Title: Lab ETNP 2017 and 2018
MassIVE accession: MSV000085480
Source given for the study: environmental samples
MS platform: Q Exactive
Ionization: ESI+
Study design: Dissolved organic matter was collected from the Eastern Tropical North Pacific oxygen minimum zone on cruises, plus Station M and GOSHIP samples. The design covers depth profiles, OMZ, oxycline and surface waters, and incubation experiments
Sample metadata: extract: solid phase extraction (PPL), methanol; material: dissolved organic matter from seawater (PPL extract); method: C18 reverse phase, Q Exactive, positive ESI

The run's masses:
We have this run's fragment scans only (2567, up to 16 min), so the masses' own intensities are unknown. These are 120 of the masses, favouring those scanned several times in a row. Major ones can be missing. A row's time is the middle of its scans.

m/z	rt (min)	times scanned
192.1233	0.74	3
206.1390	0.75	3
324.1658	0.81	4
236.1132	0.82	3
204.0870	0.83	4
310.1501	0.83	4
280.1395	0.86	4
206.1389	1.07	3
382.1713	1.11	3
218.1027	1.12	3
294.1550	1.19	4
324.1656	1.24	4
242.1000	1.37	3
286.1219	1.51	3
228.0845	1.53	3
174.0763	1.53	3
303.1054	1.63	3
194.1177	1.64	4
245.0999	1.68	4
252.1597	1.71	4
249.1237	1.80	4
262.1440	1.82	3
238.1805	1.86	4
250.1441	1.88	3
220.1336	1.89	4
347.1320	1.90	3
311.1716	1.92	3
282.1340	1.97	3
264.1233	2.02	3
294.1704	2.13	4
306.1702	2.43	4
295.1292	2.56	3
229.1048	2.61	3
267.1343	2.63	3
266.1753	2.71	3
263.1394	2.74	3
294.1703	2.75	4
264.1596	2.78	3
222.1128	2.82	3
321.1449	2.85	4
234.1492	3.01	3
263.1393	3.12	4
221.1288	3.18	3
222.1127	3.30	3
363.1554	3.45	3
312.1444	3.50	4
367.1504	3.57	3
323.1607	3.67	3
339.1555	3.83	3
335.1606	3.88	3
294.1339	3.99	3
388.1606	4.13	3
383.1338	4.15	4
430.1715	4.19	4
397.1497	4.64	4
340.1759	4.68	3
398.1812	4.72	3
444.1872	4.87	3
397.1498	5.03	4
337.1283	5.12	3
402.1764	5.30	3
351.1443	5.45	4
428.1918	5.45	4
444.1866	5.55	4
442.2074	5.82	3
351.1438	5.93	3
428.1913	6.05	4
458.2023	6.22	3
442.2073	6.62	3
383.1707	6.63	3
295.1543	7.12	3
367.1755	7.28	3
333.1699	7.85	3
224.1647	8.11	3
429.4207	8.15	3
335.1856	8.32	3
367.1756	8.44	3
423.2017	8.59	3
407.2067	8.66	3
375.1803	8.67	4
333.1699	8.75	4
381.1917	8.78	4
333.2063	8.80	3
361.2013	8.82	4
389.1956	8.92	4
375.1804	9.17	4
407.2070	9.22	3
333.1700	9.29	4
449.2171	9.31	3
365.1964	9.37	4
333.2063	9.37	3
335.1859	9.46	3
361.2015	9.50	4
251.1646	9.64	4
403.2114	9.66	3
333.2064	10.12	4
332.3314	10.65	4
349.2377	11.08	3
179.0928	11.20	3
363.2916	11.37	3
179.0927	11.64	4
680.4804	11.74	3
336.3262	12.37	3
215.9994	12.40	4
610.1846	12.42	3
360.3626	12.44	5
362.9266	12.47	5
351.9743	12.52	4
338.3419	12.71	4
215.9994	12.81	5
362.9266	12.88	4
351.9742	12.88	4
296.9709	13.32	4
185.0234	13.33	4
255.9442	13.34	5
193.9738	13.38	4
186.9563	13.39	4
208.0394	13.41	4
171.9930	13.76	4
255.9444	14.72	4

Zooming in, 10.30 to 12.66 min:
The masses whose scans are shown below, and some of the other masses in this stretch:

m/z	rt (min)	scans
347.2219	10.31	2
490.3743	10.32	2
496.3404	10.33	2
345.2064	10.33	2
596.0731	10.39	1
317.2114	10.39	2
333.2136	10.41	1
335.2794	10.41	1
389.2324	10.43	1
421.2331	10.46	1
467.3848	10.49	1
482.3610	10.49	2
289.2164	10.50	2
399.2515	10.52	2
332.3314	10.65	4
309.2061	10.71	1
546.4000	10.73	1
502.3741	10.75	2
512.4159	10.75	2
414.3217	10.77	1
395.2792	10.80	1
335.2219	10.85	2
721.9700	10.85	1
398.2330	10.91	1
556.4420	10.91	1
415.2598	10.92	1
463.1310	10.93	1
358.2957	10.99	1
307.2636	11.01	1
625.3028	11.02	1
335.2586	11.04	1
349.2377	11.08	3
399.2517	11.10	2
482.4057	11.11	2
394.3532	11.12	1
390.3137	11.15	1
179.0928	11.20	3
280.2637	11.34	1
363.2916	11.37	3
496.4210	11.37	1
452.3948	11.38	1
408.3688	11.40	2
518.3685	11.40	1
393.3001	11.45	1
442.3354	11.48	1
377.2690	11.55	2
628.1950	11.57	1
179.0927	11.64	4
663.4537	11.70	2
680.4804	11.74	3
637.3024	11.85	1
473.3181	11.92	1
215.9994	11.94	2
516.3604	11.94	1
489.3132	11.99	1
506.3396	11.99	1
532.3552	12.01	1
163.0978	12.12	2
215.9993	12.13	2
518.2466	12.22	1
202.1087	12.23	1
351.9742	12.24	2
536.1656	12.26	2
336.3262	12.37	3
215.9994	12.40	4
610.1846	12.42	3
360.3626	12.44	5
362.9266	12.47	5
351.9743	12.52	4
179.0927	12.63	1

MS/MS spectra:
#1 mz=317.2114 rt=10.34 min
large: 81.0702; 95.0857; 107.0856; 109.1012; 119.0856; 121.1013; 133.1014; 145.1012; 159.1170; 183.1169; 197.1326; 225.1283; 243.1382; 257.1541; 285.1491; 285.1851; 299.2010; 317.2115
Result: Ion formula C20H29O3+; adduct and structure open.
Peak assignments: 81.0702 C6H9+ | 95.0857 C7H11+ | 107.0856 C8H11+ | 109.1012 C8H13+ | 119.0856 C9H11+ | 121.1013 C9H13+ | 133.1014 C10H13+ | 145.1012 C11H13+ | 159.1170 C12H15+ | 183.1169 C14H15+ | 197.1326 C15H17+ | 243.1382 C16H19O2+ | 257.1541 C17H21O2+ | 285.1851 C19H25O2+ | 299.2010 C20H27O2+ | 317.2115 precursor

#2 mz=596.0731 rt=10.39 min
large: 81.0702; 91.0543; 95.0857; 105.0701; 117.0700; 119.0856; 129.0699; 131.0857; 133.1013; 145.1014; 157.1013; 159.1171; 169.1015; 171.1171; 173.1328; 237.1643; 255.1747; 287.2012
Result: Fragments with one fitting formula: 173.1328 C13H17+, 171.1171 C13H15+, 169.1015 C13H13+, 159.1171 C12H15+, 157.1013 C12H13+, 145.1014 C11H13+, 133.1013 C10H13+, 131.0857 C10H11+, 129.0699 C10H9+, 119.0856 C9H11+, 117.0700 C9H9+, 105.0701 C8H9+, 95.0857 C7H11+, 91.0543 C7H7+, 81.0702 C6H9+.

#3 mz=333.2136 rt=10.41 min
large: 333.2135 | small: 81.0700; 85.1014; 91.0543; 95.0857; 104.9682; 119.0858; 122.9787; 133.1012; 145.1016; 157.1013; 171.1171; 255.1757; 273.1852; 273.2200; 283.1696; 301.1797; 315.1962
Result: Likely calcium adduct ion: CaC16H37O2S+.

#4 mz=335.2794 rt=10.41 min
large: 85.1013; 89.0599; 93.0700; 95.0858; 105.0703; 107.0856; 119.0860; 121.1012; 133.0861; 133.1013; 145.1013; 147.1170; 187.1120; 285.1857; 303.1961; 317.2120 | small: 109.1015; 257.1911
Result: Best ion formula, uncertain: C18H39O5+.
Peak assignments: 85.1013 C6H13+ | 93.0700 C7H9+ | 95.0858 C7H11+ | 105.0703 C8H9+ | 107.0856 C8H11+ | 109.1015 C8H13+ | 119.0860 C9H11+ | 121.1012 C9H13+ | 133.1013 C10H13+ | 145.1013 C11H13+ | 147.1170 C11H15+

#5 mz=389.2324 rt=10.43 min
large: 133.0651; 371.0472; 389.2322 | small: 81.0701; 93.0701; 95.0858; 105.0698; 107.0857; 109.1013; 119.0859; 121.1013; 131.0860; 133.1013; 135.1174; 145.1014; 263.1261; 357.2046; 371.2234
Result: Ion formula C23H33O5+; adduct and structure open. A better scan would help confirm this.
Peak assignments: 81.0701 C6H9+ | 93.0701 C7H9+ | 95.0858 C7H11+ | 105.0698 C8H9+ | 107.0857 C8H11+ | 109.1013 C8H13+ | 119.0859 C9H11+ | 121.1013 C9H13+ | 131.0860 C10H11+ | 133.0651 C9H9O+ | 133.1013 C10H13+ | 135.1174 C10H15+ | 145.1014 C11H13+ | 371.2234 C23H31O4+ | 389.2322 precursor

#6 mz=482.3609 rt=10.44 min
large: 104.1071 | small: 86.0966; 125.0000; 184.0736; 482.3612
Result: Probably LPC O-16:0, C24H52NO6P, as [M+H]+.
Peak assignments: 86.0966 C5H12N+ | 104.1071 C5H14NO+ | 125.0000 C2H6O4P+ | 184.0736 C5H15NO4P+ | 482.3612 precursor

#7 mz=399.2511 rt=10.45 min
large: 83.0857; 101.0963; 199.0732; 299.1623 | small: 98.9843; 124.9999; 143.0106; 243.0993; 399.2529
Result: Tri(butoxyethyl)phosphate, C18H39O7P, [M+H]+, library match (level 2). SMILES CCCCOCCOP(=O)(OCCOCCCC)OCCOCCCC. Belongs to Organic acids and derivatives > Organic phosphoric acids and derivatives.
Peak assignments: 83.0857 C6H11+ | 98.9843 H4O4P+ | 101.0963 C6H13O+ (*CCOCCCC) | 124.9999 C2H6O4P+ | 143.0106 C2H8O5P+ | 199.0732 C6H16O5P+ | 243.0993 C8H20O6P+ | 299.1623 C12H28O6P+ (*OP(=O)(OCCOCCCC)OCCOCCCC) | 399.2529 precursor

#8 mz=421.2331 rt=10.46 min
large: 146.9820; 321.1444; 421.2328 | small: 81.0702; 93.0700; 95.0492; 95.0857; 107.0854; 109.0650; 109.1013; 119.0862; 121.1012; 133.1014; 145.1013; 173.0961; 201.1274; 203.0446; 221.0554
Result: Elutes with scan 7, and the two masses fit one molecule, C18H39O7P, as [M+H]+ there and [M+Na]+ here. Tentatively Tri(butoxyethyl)phosphate, CCCCOCCOP(=O)(OCCOCCCC)OCCOCCCC (C18H39O7P, [M+Na]+). A better scan would help confirm this.
Chance of each structure for C18H39O7P [M+Na]+: 71% Tri(butoxyethyl)phosphate, CCCCOCCOP(=O)(OCCOCCCC)OCCOCCCC | 5% tris[2-(2-methylpropoxy)ethyl] phosphate, CC(C)COCCOP(=O)(OCCOCC(C)C)OCCOCC(C)C | 24% other
Peak assignments: 81.0702 C6H9+ | 93.0700 C7H9+ | 95.0492 C6H7O+ | 95.0857 C7H11+ | 107.0854 C8H11+ | 109.0650 C7H9O+ | 109.1013 C8H13+ | 119.0862 C9H11+ | 121.1012 C9H13+ | 133.1014 C10H13+ | 145.1013 C11H13+ | 146.9820 C2H5NaO4P+ | 173.0961 C12H13O+ | 201.1274 C14H17O+ | 203.0446 C6H13NaO4P+ | 221.0554 C6H15NaO5P+ | 321.1444 C12H27NaO6P+ | 421.2328 precursor

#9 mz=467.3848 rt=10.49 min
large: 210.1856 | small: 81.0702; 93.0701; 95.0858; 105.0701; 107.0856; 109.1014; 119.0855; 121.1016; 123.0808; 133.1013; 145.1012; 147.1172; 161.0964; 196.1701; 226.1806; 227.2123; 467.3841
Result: Ion formula C27H51N2O4+; adduct and structure open.
Peak assignments: 81.0702 C6H9+ | 93.0701 C7H9+ | 95.0858 C7H11+ | 107.0856 C8H11+ | 109.1014 C8H13+ | 119.0855 C9H11+ | 121.1016 C9H13+ | 123.0808 C8H11O+ | 133.1013 C10H13+ | 210.1856 C13H24NO+ | 227.2123 C13H27N2O+ | 467.3841 precursor

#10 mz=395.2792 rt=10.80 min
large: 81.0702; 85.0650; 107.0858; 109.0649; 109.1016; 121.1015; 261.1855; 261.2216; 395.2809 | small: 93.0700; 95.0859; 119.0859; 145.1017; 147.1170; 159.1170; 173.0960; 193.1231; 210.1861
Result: Ion formula C23H39O5+; adduct and structure open.
Peak assignments: 81.0702 C6H9+ | 85.0650 C5H9O+ | 93.0700 C7H9+ | 95.0859 C7H11+ | 107.0858 C8H11+ | 109.0649 C7H9O+ | 109.1016 C8H13+ | 119.0859 C9H11+ | 121.1015 C9H13+ | 145.1017 C11H13+ | 147.1170 C11H15+ | 159.1170 C12H15+ | 173.0960 C12H13O+ | 193.1231 C12H17O2+ | 261.1855 C17H25O2+ | 261.2216 C18H29O+ | 395.2809 precursor

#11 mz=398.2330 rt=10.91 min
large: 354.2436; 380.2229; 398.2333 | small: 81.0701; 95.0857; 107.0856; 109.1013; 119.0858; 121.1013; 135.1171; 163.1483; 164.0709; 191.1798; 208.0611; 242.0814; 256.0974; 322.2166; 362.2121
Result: Ion formula C24H32NO4+; adduct and structure open.
Peak assignments: 81.0701 C6H9+ | 95.0857 C7H11+ | 107.0856 C8H11+ | 109.1013 C8H13+ | 119.0858 C9H11+ | 121.1013 C9H13+ | 135.1171 C10H15+ | 163.1483 C12H19+ | 164.0709 C9H10NO2+ | 191.1798 C14H23+ | 208.0611 C10H10NO4+ | 242.0814 C14H12NO3+ | 256.0974 C15H14NO3+ | 322.2166 C22H28NO+ | 354.2436 C23H32NO2+ | 362.2121 C24H28NO2+ | 380.2229 C24H30NO3+ | 398.2333 precursor

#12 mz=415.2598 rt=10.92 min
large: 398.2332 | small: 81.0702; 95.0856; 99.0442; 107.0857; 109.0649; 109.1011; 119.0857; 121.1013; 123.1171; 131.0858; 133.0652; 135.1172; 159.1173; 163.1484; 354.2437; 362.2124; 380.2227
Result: Ion formula C24H35N2O4+; adduct and structure open.
Peak assignments: 81.0702 C6H9+ | 95.0856 C7H11+ | 99.0442 C5H7O2+ | 107.0857 C8H11+ | 109.0649 C7H9O+ | 109.1011 C8H13+ | 119.0857 C9H11+ | 121.1013 C9H13+ | 123.1171 C9H15+ | 131.0858 C10H11+ | 133.0652 C9H9O+ | 135.1172 C10H15+ | 159.1173 C12H15+ | 163.1484 C12H19+ | 354.2437 C23H32NO2+ | 362.2124 C24H28NO2+ | 380.2227 C24H30NO3+ | 398.2332 C24H32NO4+

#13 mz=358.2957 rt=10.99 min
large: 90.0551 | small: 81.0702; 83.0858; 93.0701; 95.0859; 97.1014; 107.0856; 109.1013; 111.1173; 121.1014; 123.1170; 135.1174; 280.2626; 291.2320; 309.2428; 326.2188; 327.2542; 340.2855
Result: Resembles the [M+H]+ spectrum of 2-(3-hydroxyheptadecanamido)acetic acid (CCCCCCCCCCCCCCC(O)CC(=O)NCC(=O)O, m/z 344.2795); the precursor differs by +CH2. So [M+H]+ of C20H39NO4. The link is tentative.
Peak assignments: 81.0702 C6H9+ | 83.0858 C6H11+ | 90.0551 C3H8NO2+ | 93.0701 C7H9+ | 95.0859 C7H11+ | 97.1014 C7H13+ | 107.0856 C8H11+ | 109.1013 C8H13+ | 111.1173 C8H15+ | 121.1014 C9H13+ | 123.1170 C9H15+ | 135.1174 C10H15+ | 340.2855 C20H38NO3+

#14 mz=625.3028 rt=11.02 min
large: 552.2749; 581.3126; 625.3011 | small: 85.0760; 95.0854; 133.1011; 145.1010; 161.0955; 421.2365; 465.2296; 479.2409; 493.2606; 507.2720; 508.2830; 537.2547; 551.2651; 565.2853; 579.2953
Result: Likely formula C36H40N4O6 ([M+H]+, ion C36H41N4O6+). Class: Tetrapyrroles and derivatives.
Chance of each structure for C36H40N4O6 [M+H]+: 22% C=Cc1c(C)c2cc3nc(c(CC(=O)OC)c4nc(cc5[nH]c(cc1[nH]2)c(C)c5CC)C(C)=C4C(=O)O)C(CCC(=O)OC)C3C | 78% other
Peak assignments: 85.0760 C4H9N2+ | 95.0854 C7H11+ | 133.1011 C10H13+ | 145.1010 C11H13+ | 161.0955 C11H13O+ | 421.2365 C25H31N3O3+• | 465.2296 C29H29N4O2+ | 479.2409 C27H33N3O5+• | 493.2606 C31H33N4O2+ | 507.2720 C29H37N3O5+• | 551.2651 C33H35N4O4+ | 552.2749 C35H38NO5+ | 581.3126 C35H41N4O4+ | 625.3011 precursor

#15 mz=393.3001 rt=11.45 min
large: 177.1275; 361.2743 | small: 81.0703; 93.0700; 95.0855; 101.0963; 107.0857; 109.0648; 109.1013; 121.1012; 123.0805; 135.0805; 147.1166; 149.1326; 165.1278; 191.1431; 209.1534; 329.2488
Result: Ion formula C24H41O4+; adduct and structure open.
Peak assignments: 81.0703 C6H9+ | 93.0700 C7H9+ | 95.0855 C7H11+ | 101.0963 C6H13O+ | 107.0857 C8H11+ | 109.0648 C7H9O+ | 109.1013 C8H13+ | 121.1012 C9H13+ | 123.0805 C8H11O+ | 135.0805 C9H11O+ | 147.1166 C11H15+ | 149.1326 C11H17+ | 165.1278 C11H17O+ | 177.1275 C12H17O+ | 191.1431 C13H19O+ | 209.1534 C13H21O2+ | 329.2488 C22H33O2+ | 361.2743 C23H37O3+

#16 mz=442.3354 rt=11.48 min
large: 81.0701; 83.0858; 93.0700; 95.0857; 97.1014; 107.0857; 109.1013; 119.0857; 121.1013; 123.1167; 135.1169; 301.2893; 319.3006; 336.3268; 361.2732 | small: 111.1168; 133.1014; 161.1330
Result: Ion C25H48NO3S+; neutral C25H47NO3S, RDBE 3; structure open.
Peak assignments: 81.0701 C6H9+ | 83.0858 C6H11+ | 93.0700 C7H9+ | 95.0857 C7H11+ | 97.1014 C7H13+ | 107.0857 C8H11+ | 109.1013 C8H13+ | 111.1168 C8H15+ | 119.0857 C9H11+ | 121.1013 C9H13+ | 123.1167 C9H15+ | 133.1014 C10H13+ | 135.1169 C10H15+ | 161.1330 C12H17+ | 301.2893 C22H37+ | 319.3006 C22H39O+ | 336.3268 C22H42NO+

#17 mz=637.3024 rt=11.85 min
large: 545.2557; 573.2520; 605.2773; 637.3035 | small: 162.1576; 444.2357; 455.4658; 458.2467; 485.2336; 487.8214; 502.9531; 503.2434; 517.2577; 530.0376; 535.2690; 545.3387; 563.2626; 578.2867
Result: Likely formula C37H40N4O6 ([M+H]+, ion C37H41N4O6+). Class: Tetrapyrroles and derivatives.
Chance of each structure for C37H40N4O6 [M+H]+: 26% C=Cc1c(C)c2cc3nc(c(CC(=O)OC)c4nc(cc5[nH]c(cc1[nH]2)c(C)c5CC)C(C)=C4C(=O)OC)C(=CCC(=O)OC)C3C | 3% C=Cc1c(C)c2cc3nc(c(CCC(=O)OC)c4nc(cc5[nH]c(cc1[nH]2)c(C)c5CC)C(C)=C4C(=O)OC)C(CCC(=O)O)=C3C | 71% other
Peak assignments: 535.2690 C30H37N3O6+• | 545.2557 C34H33N4O3+ | 605.2773 C36H37N4O5+ | 637.3035 precursor

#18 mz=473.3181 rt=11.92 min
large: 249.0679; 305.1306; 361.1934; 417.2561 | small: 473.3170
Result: Likely formula C29H45O3P ([M+H]+, ion C29H46O3P+). Class: Benzene and substituted derivatives.
Chance of each structure for C29H45O3P [M+H]+: 25% CC(C)(C)c1ccc(OP(C)(=O)Oc2ccc(C(C)(C)C)cc2C(C)(C)C)c(C(C)(C)C)c1 | 14% bis(2,4-ditert-butylphenyl) methyl phosphite, COP(Oc1ccc(C(C)(C)C)cc1C(C)(C)C)Oc1ccc(C(C)(C)C)cc1C(C)(C)C | 11% Cc1cc(C(C)(C)C)c(OP(O)Oc2ccc(C(C)(C)C)cc2C(C)(C)C)c(C(C)(C)C)c1 | 50% other
Peak assignments: 249.0679 C13H14O3P+ | 305.1306 C17H22O3P+ | 361.1934 C21H30O3P+ | 417.2561 C25H38O3P+ | 473.3170 precursor

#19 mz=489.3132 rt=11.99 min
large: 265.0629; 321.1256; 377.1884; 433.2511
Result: Likely formula C29H45O4P ([M+H]+, ion C29H46O4P+). Class: Organic phosphoric acids and derivatives.
Peak assignments: 265.0629 C13H14O4P+ | 321.1256 C17H22O4P+ | 377.1884 C21H30O4P+ | 433.2511 C25H38O4P+

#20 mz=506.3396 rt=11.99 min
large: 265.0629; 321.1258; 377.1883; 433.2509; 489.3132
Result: Comes out with scan 19, and the two masses fit one molecule, C29H45O4P, as [M+H]+ there and [M+NH4]+ here. Tentatively bis(2,4-ditert-butylphenyl) methyl phosphate, COP(=O)(Oc1ccc(C(C)(C)C)cc1C(C)(C)C)Oc1ccc(C(C)(C)C)cc1C(C)(C)C (C29H45O4P, [M+NH4]+).
Chance of each structure for C29H45O4P [M+NH4]+: 64% bis(2,4-ditert-butylphenyl) methyl phosphate, COP(=O)(Oc1ccc(C(C)(C)C)cc1C(C)(C)C)Oc1ccc(C(C)(C)C)cc1C(C)(C)C | 36% other
Peak assignments: 265.0629 C13H14O4P+ | 321.1258 C17H22O4P+ | 377.1883 C21H30O4P+ | 433.2509 C25H38O4P+ | 489.3132 C29H46O4P+

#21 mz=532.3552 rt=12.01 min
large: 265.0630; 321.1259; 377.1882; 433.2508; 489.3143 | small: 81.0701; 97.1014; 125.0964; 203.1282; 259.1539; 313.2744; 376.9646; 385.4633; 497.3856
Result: Formula only (level 4): C31H50NO4P, [M+H]+.
Peak assignments: 97.1014 C7H13+ | 125.0964 C8H13O+ | 265.0630 C13H14O4P+ | 321.1259 C17H22O4P+ | 377.1882 C21H30O4P+ | 433.2508 C25H38O4P+ | 489.3143 C29H46O4P+

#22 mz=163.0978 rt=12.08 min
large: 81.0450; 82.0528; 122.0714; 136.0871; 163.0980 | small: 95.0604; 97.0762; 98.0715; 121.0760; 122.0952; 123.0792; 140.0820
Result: Ion formula C8H11N4+; adduct and structure open.
Peak assignments: 81.0450 C4H5N2+ | 95.0604 C5H7N2+ | 97.0762 C5H9N2+ | 122.0714 C6H8N3+ | 123.0792 C6H9N3+• | 136.0871 C7H10N3+ | 163.0980 precursor

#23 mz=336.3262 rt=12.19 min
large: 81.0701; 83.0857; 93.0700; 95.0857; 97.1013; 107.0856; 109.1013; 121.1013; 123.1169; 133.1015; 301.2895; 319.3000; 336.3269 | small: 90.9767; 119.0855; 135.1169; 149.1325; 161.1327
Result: Likely formula C22H41NO ([M+H]+, ion C22H42NO+).
Peak assignments: 81.0701 C6H9+ | 83.0857 C6H11+ | 93.0700 C7H9+ | 95.0857 C7H11+ | 97.1013 C7H13+ | 107.0856 C8H11+ | 109.1013 C8H13+ | 119.0855 C9H11+ | 121.1013 C9H13+ | 123.1169 C9H15+ | 133.1015 C10H13+ | 135.1169 C10H15+ | 149.1325 C11H17+ | 161.1327 C12H17+ | 301.2895 C22H37+ | 319.3000 C22H39O+ | 336.3269 precursor

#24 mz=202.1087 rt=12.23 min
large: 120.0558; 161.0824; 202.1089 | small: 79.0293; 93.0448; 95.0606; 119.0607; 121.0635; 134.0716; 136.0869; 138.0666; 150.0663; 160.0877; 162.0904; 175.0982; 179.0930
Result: Ion formula C10H12N5+; adduct and structure open.
Peak assignments: 79.0293 C4H3N2+ | 93.0448 C5H5N2+ | 120.0558 C6H6N3+ | 134.0716 C7H8N3+ | 161.0824 C8H9N4+ | 202.1089 precursor

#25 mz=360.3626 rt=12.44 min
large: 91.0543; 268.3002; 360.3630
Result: Ion formula C25H46N+; adduct and structure open. Class: Benzene and substituted derivatives.
Peak assignments: 91.0543 C7H7+ | 268.3002 C18H38N+ | 360.3630 precursor

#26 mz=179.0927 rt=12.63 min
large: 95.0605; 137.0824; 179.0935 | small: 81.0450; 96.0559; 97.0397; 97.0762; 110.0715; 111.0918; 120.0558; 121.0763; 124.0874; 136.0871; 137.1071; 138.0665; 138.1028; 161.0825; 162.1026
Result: Ion formula C8H11N4O+; adduct and structure open.
Peak assignments: 95.0605 C5H7N2+ | 96.0559 C4H6N3+ | 97.0397 C4H5N2O+ | 97.0762 C5H9N2+ | 110.0715 C5H8N3+ | 121.0763 C7H9N2+ | 124.0874 C6H10N3+ | 136.0871 C7H10N3+ | 137.0824 C6H9N4+ | 138.0665 C6H8N3O+ | 161.0825 C8H9N4+ | 179.0935 precursor

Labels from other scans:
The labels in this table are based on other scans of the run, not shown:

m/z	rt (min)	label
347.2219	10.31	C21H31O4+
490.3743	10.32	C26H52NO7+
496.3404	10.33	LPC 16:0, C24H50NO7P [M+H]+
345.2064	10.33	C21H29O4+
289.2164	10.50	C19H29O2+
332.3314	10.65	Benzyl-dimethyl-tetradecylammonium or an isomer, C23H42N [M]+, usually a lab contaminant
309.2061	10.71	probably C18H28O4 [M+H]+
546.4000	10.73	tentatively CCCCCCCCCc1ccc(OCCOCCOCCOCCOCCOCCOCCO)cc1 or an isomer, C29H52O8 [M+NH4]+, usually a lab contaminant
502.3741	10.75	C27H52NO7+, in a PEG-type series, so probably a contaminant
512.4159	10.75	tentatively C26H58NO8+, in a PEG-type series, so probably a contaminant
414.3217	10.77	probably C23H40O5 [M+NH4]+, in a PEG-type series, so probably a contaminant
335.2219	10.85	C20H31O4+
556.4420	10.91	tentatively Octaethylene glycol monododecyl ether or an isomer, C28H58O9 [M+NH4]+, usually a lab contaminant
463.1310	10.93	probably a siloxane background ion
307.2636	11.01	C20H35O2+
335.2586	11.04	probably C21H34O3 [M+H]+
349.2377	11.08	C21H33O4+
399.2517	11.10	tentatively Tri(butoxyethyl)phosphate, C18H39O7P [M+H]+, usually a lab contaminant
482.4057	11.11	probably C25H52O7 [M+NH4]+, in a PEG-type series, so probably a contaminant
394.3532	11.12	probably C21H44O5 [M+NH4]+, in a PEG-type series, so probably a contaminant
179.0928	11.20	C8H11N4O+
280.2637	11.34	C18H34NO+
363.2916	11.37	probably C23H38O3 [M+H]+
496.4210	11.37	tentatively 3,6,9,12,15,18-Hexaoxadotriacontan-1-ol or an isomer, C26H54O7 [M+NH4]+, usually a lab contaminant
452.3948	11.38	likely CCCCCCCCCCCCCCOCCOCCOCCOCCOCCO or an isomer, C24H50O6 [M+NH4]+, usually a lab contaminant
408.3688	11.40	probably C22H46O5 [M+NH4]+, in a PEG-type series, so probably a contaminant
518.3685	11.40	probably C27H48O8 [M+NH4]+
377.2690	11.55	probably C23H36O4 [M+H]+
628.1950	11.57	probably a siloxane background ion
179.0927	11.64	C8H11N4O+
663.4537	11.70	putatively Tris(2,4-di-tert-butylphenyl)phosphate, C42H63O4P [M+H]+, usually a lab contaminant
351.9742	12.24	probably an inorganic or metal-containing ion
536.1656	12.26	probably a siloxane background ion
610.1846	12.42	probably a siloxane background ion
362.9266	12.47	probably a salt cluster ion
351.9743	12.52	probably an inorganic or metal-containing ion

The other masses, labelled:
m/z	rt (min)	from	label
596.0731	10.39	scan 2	unlabelled
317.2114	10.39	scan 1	C20H29O3+
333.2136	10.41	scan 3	probably a calcium adduct ion
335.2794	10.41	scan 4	tentatively C18H39O5+
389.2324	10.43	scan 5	probably C23H33O5+
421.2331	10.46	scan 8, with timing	probably [M+Na]+ of the molecule that gives 399.2515 (putatively Tri(butoxyethyl)phosphate), usually a lab contaminant
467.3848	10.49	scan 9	C27H51N2O4+
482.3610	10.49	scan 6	likely LPC O-16:0, C24H52NO6P [M+H]+
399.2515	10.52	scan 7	putatively Tri(butoxyethyl)phosphate, C18H39O7P [M+H]+, usually a lab contaminant
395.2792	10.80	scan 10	C23H39O5+
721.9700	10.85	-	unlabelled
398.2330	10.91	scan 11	C24H32NO4+
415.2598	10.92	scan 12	C24H35N2O4+
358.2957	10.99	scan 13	probably C20H39NO4 [M+H]+
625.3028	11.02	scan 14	probably C36H40N4O6 [M+H]+
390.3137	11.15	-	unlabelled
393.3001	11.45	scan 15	C24H41O4+
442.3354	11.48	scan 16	C25H48NO3S+
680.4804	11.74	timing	probably [M+NH4]+ of the molecule that gives 663.4537 (putatively Tris(2,4-di-tert-butylphenyl)phosphate), usually a lab contaminant
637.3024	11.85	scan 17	probably C37H40N4O6 [M+H]+
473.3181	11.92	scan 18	probably C29H45O3P [M+H]+
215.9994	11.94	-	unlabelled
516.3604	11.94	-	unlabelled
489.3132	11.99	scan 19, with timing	probably [M+H]+ of the molecule that gives 506.3396 (tentatively bis(2,4-ditert-butylphenyl) methyl phosphate), usually a lab contaminant
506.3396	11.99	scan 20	tentatively bis(2,4-ditert-butylphenyl) methyl phosphate, C29H45O4P [M+NH4]+, usually a lab contaminant
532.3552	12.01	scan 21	probably C31H50NO4P [M+H]+
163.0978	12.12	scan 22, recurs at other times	C8H11N4+ (perhaps background, or a peak's tail)
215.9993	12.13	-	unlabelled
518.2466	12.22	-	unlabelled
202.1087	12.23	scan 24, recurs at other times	C10H12N5+ (perhaps background, or a peak's tail)
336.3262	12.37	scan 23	probably C22H41NO [M+H]+
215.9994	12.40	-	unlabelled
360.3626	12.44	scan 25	C25H46N+
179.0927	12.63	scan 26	C8H11N4O+

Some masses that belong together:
- At 10.52 min, 2 masses probably come from one molecule, putatively Tri(butoxyethyl)phosphate (C18H39O7P), usually a lab contaminant: 399.2515 [M+H]+ and 421.2331 [M+Na]+.
- At 11.70 min, 2 masses probably come from one molecule, putatively Tris(2,4-di-tert-butylphenyl)phosphate (C42H63O4P), usually a lab contaminant: 663.4537 [M+H]+ and 680.4804 [M+NH4]+.
- At 11.99 min, 2 masses probably come from one molecule, tentatively bis(2,4-ditert-butylphenyl) methyl phosphate (C29H45O4P), usually a lab contaminant: 506.3396 [M+NH4]+ and 489.3132 [M+H]+.